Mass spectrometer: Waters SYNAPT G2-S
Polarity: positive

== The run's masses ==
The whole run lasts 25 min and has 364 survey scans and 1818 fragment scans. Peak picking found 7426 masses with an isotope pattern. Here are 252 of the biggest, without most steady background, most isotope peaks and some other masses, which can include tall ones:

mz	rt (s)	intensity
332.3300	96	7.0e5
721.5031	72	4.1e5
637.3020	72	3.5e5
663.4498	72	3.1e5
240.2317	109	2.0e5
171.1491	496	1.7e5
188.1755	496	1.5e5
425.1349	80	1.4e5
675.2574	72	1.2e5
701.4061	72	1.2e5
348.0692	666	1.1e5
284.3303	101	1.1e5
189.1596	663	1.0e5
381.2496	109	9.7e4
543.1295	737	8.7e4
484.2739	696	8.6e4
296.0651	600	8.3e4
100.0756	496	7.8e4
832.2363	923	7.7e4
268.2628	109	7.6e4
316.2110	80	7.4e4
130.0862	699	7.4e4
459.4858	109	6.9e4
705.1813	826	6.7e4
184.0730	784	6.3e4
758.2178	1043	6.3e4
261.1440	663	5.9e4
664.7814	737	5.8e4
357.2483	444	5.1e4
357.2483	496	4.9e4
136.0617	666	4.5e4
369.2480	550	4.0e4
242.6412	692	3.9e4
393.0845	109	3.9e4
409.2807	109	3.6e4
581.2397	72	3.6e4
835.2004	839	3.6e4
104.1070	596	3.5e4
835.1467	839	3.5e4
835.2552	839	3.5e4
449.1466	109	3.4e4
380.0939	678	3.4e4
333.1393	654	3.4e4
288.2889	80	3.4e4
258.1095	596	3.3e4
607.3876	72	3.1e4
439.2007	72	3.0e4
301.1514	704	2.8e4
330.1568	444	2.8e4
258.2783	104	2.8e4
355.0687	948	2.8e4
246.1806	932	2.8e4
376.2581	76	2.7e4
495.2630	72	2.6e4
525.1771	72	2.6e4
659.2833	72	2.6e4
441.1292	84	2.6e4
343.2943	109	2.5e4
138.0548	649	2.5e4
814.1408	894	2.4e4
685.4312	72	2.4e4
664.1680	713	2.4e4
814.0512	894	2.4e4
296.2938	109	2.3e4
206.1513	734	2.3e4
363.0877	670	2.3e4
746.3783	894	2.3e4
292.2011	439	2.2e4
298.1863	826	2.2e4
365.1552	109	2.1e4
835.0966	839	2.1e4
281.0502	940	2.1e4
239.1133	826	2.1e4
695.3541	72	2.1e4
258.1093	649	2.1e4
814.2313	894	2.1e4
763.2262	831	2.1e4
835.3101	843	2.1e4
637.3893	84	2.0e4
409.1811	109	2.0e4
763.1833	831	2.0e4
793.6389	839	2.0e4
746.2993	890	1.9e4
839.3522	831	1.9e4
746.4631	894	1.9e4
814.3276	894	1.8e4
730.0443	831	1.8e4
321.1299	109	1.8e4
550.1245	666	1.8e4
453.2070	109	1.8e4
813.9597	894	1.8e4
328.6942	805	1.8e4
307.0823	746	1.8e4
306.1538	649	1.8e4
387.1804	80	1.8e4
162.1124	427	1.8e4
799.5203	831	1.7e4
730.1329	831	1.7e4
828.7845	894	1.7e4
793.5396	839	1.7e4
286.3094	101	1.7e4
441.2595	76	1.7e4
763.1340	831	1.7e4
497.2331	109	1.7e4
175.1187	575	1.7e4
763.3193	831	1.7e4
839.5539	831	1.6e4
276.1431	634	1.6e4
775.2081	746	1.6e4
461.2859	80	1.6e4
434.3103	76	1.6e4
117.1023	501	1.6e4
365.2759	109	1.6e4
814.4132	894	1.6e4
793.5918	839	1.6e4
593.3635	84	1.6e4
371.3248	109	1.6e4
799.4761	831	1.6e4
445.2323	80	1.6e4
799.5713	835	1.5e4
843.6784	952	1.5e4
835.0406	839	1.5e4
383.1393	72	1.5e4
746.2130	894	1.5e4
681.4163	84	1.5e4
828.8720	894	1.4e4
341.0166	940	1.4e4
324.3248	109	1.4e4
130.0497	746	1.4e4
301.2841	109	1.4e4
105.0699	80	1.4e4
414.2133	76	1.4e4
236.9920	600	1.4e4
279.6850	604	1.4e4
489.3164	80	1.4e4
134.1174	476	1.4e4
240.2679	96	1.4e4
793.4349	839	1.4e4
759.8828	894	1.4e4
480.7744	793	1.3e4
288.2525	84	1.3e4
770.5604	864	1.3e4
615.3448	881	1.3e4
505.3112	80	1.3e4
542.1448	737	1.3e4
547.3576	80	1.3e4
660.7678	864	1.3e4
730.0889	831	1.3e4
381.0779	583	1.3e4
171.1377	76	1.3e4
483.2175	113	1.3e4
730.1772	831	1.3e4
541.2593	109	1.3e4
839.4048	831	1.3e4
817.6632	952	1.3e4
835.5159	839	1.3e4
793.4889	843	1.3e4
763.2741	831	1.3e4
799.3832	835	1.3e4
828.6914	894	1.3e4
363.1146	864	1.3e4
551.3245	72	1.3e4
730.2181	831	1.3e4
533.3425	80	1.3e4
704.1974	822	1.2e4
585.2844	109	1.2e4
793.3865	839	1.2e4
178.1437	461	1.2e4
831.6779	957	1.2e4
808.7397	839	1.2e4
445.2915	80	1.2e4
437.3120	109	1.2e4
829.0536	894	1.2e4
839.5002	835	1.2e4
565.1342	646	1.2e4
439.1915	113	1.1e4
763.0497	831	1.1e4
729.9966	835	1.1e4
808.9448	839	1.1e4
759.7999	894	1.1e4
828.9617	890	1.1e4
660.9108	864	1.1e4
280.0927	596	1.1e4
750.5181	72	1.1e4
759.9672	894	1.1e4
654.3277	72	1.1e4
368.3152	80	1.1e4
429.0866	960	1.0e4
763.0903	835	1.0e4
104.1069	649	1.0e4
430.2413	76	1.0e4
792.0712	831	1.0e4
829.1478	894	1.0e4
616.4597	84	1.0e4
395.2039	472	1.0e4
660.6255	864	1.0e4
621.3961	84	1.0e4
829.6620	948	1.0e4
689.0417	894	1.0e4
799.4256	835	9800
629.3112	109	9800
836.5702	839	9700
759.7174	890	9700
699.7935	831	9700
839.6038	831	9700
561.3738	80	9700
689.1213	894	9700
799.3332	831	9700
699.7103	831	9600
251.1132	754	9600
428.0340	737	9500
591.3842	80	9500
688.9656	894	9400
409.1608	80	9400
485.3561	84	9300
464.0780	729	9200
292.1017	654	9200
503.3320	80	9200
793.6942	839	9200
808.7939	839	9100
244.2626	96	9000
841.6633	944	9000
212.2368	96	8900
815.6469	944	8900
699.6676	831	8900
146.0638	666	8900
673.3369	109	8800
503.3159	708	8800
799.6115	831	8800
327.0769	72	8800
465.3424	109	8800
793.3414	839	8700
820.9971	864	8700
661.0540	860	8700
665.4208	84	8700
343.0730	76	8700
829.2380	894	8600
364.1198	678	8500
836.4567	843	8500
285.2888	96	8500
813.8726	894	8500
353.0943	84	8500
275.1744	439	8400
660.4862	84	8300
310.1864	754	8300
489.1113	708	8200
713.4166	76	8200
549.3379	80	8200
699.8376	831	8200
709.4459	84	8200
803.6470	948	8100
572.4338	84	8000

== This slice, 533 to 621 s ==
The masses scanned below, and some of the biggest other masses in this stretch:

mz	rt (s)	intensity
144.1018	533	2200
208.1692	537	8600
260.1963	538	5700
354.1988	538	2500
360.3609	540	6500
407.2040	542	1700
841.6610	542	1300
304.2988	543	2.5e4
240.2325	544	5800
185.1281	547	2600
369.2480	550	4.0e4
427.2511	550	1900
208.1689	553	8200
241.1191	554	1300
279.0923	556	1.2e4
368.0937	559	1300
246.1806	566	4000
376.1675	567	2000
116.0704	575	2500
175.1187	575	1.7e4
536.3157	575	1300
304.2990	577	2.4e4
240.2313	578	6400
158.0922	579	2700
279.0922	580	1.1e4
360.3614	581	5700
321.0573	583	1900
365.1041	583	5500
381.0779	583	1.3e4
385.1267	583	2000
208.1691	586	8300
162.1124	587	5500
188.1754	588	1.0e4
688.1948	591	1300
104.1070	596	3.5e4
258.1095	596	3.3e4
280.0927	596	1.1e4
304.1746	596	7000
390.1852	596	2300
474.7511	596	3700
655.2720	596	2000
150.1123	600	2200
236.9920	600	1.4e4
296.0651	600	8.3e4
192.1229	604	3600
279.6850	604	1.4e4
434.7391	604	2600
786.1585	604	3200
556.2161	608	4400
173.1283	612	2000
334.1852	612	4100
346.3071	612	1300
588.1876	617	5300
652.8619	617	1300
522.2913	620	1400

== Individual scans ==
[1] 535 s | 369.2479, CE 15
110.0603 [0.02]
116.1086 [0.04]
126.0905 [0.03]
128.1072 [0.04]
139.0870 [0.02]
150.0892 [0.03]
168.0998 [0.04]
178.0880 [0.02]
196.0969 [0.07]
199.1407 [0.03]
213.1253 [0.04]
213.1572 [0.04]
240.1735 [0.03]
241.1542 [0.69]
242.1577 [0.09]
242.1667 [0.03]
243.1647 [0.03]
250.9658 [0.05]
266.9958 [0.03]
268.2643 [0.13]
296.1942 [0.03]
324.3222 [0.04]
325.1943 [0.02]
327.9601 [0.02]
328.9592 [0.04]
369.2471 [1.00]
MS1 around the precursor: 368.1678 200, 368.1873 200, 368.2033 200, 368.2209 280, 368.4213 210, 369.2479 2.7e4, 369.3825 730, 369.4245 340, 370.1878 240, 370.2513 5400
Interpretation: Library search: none. Formula candidates: C18H33N4O4+ 0.09. By mass alone: 128.1072 C7H14NO+.

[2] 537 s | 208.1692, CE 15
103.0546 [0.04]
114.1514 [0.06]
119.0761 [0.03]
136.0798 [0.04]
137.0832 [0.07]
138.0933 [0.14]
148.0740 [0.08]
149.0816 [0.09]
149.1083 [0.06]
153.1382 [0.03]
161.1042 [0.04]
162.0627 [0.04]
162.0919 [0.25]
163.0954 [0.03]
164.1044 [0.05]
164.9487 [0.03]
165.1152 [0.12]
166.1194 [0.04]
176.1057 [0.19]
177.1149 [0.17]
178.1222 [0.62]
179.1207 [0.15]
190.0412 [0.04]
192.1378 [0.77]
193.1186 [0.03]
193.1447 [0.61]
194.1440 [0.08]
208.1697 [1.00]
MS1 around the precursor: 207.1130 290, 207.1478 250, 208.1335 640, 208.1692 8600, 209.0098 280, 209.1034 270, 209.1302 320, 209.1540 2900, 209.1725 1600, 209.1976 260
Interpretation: Tentative composition C13H22NO+. Another ion of the same compound would help confirm this.

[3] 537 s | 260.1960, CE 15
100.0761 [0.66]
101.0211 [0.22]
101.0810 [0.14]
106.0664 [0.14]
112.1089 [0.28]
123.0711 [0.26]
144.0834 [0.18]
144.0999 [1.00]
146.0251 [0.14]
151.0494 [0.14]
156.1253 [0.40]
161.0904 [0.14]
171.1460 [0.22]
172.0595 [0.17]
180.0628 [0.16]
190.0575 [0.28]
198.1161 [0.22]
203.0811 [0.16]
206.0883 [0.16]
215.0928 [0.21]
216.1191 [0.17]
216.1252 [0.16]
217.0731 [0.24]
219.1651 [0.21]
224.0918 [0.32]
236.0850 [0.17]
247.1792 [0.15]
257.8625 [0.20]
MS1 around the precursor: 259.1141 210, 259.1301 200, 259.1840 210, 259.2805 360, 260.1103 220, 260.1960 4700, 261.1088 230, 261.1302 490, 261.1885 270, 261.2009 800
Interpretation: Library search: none. Formula: undetermined. By mass alone: 100.0761 C5H10NO+.

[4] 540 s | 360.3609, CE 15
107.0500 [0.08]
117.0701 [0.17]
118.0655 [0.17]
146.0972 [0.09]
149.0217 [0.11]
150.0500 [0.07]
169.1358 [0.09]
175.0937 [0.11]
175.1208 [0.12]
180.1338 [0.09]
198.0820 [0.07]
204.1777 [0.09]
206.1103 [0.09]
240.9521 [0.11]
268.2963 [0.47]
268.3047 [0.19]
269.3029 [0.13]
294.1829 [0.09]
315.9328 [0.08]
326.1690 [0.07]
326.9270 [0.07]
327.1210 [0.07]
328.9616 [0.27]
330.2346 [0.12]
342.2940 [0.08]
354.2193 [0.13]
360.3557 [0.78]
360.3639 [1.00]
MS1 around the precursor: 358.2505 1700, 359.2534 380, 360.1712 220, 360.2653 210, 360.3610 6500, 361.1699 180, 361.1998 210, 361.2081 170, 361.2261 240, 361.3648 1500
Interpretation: Tentative composition C25H46N+. A better scan would help confirm this.

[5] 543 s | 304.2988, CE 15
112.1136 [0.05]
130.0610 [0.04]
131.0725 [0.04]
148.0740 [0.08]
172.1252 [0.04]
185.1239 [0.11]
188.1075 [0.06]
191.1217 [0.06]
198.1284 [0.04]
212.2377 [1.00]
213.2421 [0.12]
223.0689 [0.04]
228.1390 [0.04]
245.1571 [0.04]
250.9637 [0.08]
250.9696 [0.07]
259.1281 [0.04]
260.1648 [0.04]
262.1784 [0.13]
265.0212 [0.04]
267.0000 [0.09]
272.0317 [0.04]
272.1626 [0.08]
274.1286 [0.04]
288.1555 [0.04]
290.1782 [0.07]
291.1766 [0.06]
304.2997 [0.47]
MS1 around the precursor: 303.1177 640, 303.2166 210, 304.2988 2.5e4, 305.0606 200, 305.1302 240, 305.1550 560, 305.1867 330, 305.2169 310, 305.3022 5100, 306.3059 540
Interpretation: [M]+ of C21H38N; a weak lead is Benzododecinium, CCCCCCCCCCCC[N+](C)(C)Cc1ccccc1 or something close to it. Class: Benzene and substituted derivatives.
Peak formulas, by exact mass:
- m/z 212.2377 C14H30N+ loss of C7H8
- m/z 304.2997 C21H38N+ (precursor)

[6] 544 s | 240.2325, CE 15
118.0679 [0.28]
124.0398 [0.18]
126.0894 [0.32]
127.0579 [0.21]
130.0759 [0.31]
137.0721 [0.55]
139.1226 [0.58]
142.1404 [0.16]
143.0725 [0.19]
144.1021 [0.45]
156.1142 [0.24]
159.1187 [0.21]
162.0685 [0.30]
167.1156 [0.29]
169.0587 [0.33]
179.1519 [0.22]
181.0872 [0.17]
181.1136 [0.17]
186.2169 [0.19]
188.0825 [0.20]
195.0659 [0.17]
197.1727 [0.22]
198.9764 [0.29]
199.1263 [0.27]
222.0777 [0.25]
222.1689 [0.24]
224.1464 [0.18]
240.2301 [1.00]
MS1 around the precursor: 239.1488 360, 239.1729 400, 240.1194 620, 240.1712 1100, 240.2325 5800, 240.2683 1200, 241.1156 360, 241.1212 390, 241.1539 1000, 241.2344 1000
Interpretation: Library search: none. Formula: undetermined.

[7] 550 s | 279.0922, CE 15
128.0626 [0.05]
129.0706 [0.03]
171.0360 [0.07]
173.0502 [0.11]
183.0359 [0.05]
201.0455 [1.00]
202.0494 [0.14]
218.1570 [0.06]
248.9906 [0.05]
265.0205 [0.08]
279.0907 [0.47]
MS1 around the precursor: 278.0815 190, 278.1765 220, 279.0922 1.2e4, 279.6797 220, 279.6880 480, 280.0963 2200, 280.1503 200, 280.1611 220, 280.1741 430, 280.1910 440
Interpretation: C18H15OP, seen as [M+H]+; assigned to Triphenylphosphine oxide, O=P(c1ccccc1)(c1ccccc1)c1ccccc1. Class: Benzene and substituted derivatives. A better scan would help confirm this.
Peak formulas, by exact mass:
- m/z 201.0455 C12H10OP+ loss of C6H6
- m/z 279.0907 C18H16OP+ (precursor)
Structure candidates for C18H15OP [M+H]+, most likely first:
- Triphenylphosphine oxide, O=P(c1ccccc1)(c1ccccc1)c1ccccc1 (0.93)
- not listed (0.07)

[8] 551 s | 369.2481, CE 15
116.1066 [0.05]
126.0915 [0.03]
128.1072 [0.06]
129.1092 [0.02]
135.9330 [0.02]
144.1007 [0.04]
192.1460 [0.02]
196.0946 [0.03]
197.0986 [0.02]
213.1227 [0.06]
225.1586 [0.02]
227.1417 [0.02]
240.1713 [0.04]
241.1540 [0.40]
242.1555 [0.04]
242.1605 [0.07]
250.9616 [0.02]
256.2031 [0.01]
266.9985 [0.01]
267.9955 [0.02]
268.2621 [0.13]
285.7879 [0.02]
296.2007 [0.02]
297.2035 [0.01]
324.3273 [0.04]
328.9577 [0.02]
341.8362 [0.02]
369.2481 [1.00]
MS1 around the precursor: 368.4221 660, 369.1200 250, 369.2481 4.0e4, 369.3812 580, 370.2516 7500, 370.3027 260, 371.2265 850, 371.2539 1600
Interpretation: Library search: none. Formula candidates: C18H33N4O4+ 0.53. If right, neutral C18H32N4O4, [M+H]+. Assuming C18H33N4O4+: peaks explained: 241.1540 C12H21N2O3+, 240.1713 C12H22N3O2+, 213.1227 C10H17N2O3+, 128.1072 C7H14NO+, 126.0915 C7H12NO+, 116.1066 C6H14NO+.

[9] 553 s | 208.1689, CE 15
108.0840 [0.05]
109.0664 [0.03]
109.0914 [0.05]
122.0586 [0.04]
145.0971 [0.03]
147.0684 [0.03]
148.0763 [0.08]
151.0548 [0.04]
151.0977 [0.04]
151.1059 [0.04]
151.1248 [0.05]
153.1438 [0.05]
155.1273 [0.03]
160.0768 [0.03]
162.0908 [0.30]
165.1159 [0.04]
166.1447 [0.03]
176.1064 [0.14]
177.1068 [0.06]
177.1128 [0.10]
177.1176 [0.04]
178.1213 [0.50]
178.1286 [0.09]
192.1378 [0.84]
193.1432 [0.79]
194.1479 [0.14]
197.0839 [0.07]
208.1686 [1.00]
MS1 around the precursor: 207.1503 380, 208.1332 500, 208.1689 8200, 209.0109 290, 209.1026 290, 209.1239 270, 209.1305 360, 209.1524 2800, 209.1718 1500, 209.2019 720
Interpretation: Tentative composition C13H22NO+. A better scan would help confirm this.

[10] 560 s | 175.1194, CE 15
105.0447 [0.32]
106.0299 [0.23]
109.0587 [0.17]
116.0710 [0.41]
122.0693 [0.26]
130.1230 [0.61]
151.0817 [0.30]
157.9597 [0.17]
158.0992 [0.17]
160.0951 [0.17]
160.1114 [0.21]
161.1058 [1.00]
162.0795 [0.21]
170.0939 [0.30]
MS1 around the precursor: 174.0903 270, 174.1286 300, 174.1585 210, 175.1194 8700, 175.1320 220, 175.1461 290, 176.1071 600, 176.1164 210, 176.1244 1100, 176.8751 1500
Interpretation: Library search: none. Formula: undetermined. By mass alone: 130.1230 C7H16NO+, 116.0710 C5H10NO2+.

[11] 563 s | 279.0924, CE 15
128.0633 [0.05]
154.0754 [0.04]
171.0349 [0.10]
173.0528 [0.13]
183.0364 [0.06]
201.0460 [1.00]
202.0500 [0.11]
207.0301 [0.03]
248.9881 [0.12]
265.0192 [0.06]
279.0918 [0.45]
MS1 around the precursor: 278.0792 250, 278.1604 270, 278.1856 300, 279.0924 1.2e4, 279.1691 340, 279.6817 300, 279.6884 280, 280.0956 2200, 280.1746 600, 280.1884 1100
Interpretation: Tentatively Triphenylphosphine oxide, O=P(c1ccccc1)(c1ccccc1)c1ccccc1 (C18H15OP, [M+H]+). A better scan would help confirm this.
Peak formulas, by exact mass:
- m/z 201.0460 C12H10OP+ loss of C6H6
- m/z 279.0918 C18H16OP+ (precursor)
Structure candidates for C18H15OP [M+H]+, most likely first:
- Triphenylphosphine oxide, O=P(c1ccccc1)(c1ccccc1)c1ccccc1 (0.70)
- not listed (0.30)

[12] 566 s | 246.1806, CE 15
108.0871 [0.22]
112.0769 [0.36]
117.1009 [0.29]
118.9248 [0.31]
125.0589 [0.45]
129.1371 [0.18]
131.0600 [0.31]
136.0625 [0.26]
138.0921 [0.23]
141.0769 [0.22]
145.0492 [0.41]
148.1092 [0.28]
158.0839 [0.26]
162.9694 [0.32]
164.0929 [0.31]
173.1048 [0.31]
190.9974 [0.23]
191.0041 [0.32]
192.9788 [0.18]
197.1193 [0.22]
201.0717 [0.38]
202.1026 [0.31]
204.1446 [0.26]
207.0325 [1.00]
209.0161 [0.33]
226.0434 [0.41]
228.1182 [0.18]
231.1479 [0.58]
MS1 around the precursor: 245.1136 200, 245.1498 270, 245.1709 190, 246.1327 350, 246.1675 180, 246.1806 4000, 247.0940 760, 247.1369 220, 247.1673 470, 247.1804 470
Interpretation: Tentative composition C11H24N3O3+. Another ion of the same compound would help confirm this. Much of the strong signal is not assigned to this ion.

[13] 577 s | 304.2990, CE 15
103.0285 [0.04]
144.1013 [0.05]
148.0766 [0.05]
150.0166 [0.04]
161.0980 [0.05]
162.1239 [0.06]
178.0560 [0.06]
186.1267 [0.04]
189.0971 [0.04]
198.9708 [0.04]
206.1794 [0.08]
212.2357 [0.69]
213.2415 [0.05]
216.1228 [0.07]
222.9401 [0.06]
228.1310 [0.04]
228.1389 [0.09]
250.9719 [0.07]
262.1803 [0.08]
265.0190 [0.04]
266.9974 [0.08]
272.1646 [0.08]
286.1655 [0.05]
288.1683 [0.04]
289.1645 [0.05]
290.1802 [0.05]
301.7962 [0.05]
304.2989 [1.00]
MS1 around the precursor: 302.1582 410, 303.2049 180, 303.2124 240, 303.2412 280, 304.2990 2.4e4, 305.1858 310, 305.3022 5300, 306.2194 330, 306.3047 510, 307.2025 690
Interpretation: Ion formula C21H38N+; adduct and structure open.

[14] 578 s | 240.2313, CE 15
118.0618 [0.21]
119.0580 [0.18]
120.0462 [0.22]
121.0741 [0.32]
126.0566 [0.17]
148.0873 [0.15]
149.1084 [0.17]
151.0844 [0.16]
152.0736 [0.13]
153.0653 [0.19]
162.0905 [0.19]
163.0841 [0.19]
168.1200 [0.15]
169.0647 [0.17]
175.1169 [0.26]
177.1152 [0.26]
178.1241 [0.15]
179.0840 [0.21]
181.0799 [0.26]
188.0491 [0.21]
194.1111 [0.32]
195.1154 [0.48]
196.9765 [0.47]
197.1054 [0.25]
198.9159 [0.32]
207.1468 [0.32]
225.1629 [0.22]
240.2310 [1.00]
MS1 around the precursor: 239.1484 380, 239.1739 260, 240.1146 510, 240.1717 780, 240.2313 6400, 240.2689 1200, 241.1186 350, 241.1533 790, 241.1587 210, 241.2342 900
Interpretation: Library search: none. Formula: undetermined.

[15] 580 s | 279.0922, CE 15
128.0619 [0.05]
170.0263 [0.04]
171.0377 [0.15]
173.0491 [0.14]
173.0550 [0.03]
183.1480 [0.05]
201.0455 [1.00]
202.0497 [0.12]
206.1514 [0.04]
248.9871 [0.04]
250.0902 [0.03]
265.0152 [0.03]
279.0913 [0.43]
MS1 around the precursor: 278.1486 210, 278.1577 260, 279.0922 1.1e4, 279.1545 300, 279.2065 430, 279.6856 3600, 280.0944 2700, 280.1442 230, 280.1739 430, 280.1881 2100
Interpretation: C18H15OP, seen as [M+H]+; assigned to Triphenylphosphine oxide, O=P(c1ccccc1)(c1ccccc1)c1ccccc1. A better scan would help confirm this.
Peak formulas, by exact mass:
- m/z 201.0455 C12H10OP+ loss of C6H6
- m/z 279.0913 C18H16OP+ (precursor)
Structure candidates for C18H15OP [M+H]+, most likely first:
- Triphenylphosphine oxide, O=P(c1ccccc1)(c1ccccc1)c1ccccc1 (0.93)
- not listed (0.07)

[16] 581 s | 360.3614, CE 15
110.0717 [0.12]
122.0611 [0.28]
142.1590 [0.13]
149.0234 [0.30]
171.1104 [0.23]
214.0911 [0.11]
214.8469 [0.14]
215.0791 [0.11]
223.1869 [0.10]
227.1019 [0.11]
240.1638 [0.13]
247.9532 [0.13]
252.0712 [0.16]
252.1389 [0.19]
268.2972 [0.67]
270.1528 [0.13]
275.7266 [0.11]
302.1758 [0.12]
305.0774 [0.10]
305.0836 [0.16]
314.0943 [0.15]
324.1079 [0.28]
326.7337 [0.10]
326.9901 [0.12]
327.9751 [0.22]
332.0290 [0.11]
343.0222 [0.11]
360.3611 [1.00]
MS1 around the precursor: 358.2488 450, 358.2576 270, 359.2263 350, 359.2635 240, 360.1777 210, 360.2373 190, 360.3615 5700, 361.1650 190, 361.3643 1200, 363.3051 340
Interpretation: Tentative composition C25H46N+. Much of the strong signal is not assigned to this ion.

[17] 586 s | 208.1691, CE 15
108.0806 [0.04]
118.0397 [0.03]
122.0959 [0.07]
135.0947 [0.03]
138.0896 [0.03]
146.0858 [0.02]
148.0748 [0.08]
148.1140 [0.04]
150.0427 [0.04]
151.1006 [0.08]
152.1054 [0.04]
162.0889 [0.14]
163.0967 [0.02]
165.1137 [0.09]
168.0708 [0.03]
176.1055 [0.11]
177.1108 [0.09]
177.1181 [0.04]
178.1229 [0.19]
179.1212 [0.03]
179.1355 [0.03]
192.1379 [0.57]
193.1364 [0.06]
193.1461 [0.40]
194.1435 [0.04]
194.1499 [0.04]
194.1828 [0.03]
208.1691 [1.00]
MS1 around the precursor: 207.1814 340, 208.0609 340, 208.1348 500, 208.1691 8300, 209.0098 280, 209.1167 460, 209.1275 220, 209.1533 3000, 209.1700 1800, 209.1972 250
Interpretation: Tentative composition C13H22NO+. A better scan would help confirm this.
Peak formulas, by exact mass:
- m/z 108.0806 C7H10N+
- m/z 122.0959 C8H12N+ loss of C5H10O
- m/z 178.1229 C11H16NO+ loss of C2H6
- m/z 192.1379 C12H18NO+ loss of CH4
- m/z 193.1461 C12H19NO+•
- m/z 208.1691 C13H22NO+ (precursor)

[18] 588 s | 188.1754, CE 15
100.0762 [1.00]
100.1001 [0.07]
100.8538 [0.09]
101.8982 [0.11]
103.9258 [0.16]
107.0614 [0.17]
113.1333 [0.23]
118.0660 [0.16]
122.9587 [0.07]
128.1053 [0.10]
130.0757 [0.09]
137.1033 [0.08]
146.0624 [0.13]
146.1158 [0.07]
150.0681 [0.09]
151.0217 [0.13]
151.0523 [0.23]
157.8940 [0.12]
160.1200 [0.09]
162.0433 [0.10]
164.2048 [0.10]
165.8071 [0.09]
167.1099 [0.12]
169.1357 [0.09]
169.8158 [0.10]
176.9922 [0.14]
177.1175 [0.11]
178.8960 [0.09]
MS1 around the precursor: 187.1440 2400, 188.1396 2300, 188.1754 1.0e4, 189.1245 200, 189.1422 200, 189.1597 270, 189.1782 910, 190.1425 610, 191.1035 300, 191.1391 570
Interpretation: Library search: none. Formula: undetermined. By mass alone: 100.0762 C5H10NO+.

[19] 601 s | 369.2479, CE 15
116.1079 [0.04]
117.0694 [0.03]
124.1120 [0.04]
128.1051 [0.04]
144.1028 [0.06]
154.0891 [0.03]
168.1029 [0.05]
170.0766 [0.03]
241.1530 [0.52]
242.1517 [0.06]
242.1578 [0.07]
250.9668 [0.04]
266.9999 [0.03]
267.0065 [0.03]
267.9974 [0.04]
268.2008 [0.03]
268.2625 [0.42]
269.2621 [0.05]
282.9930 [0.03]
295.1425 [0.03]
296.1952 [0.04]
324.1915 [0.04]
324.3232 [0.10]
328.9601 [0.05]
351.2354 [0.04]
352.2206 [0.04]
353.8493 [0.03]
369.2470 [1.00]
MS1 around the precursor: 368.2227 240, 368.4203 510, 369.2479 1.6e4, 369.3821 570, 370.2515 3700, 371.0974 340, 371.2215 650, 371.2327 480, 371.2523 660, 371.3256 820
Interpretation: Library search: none. Formula: undetermined. By mass alone: 124.1120 C8H14N+, 117.0694 C9H9+.

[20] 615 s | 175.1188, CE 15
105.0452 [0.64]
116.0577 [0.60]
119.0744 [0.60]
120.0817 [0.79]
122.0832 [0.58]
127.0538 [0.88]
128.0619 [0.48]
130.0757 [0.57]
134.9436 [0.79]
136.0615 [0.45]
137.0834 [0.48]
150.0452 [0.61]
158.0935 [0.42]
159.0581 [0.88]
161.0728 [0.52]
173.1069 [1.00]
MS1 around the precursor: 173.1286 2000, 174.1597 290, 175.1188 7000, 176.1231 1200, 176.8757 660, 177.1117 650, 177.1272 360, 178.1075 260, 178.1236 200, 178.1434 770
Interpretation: Tentative composition C6H15N4O2+. A better scan would help confirm this. Much of the strong signal is not assigned to this ion.

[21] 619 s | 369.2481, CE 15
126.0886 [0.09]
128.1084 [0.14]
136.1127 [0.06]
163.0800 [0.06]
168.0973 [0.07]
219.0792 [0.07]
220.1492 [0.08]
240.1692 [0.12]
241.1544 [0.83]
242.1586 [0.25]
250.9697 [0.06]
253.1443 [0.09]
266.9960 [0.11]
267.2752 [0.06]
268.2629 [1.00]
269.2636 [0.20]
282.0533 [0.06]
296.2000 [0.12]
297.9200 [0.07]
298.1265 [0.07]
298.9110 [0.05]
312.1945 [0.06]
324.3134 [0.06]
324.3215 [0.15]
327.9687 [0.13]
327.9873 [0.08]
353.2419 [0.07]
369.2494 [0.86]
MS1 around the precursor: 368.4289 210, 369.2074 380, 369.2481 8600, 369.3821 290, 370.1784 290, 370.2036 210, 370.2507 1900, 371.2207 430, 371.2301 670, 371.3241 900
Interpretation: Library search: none. Formula candidates: C18H33N4O4+ 0.12.

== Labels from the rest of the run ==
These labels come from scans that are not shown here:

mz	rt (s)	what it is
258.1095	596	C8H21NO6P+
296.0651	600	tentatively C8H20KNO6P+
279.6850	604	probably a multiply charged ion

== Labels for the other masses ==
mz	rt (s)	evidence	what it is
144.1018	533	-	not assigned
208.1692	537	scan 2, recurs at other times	tentatively C13H22NO+ (perhaps background, or a peak's tail)
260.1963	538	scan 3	not assigned
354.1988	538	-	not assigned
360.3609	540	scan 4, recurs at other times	tentatively C25H46N+ (perhaps background, or a peak's tail)
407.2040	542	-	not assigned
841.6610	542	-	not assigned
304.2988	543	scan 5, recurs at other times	tentatively Benzododecinium or an isomer, C21H38N [M]+, usually a lab contaminant (perhaps background, or a peak's tail)
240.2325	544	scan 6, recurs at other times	not assigned (perhaps background, or a peak's tail)
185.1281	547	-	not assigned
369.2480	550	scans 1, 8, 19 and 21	not assigned
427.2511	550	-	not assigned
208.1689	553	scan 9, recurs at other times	tentatively C13H22NO+ (perhaps background, or a peak's tail)
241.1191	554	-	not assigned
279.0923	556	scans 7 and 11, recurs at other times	likely Triphenylphosphine oxide, C18H15OP [M+H]+, usually a lab contaminant (perhaps background, or a peak's tail)
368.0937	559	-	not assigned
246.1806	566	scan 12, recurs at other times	tentatively C11H24N3O3+ (the spectrum may be mixed) (perhaps background, or a peak's tail)
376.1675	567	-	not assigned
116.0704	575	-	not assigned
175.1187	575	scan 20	tentatively C6H15N4O2+ (the spectrum may be mixed)
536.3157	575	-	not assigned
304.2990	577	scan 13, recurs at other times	probably C21H38N+ (perhaps background, or a peak's tail)
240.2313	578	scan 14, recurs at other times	not assigned (perhaps background, or a peak's tail)
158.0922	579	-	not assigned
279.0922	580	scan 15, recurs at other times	likely Triphenylphosphine oxide, C18H15OP [M+H]+, usually a lab contaminant (perhaps background, or a peak's tail)
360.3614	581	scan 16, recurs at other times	tentatively C25H46N+ (the spectrum may be mixed) (perhaps background, or a peak's tail)
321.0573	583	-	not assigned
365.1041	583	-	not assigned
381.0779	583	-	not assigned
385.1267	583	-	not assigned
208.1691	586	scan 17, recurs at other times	tentatively C13H22NO+ (perhaps background, or a peak's tail)
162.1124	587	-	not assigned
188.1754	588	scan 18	not assigned
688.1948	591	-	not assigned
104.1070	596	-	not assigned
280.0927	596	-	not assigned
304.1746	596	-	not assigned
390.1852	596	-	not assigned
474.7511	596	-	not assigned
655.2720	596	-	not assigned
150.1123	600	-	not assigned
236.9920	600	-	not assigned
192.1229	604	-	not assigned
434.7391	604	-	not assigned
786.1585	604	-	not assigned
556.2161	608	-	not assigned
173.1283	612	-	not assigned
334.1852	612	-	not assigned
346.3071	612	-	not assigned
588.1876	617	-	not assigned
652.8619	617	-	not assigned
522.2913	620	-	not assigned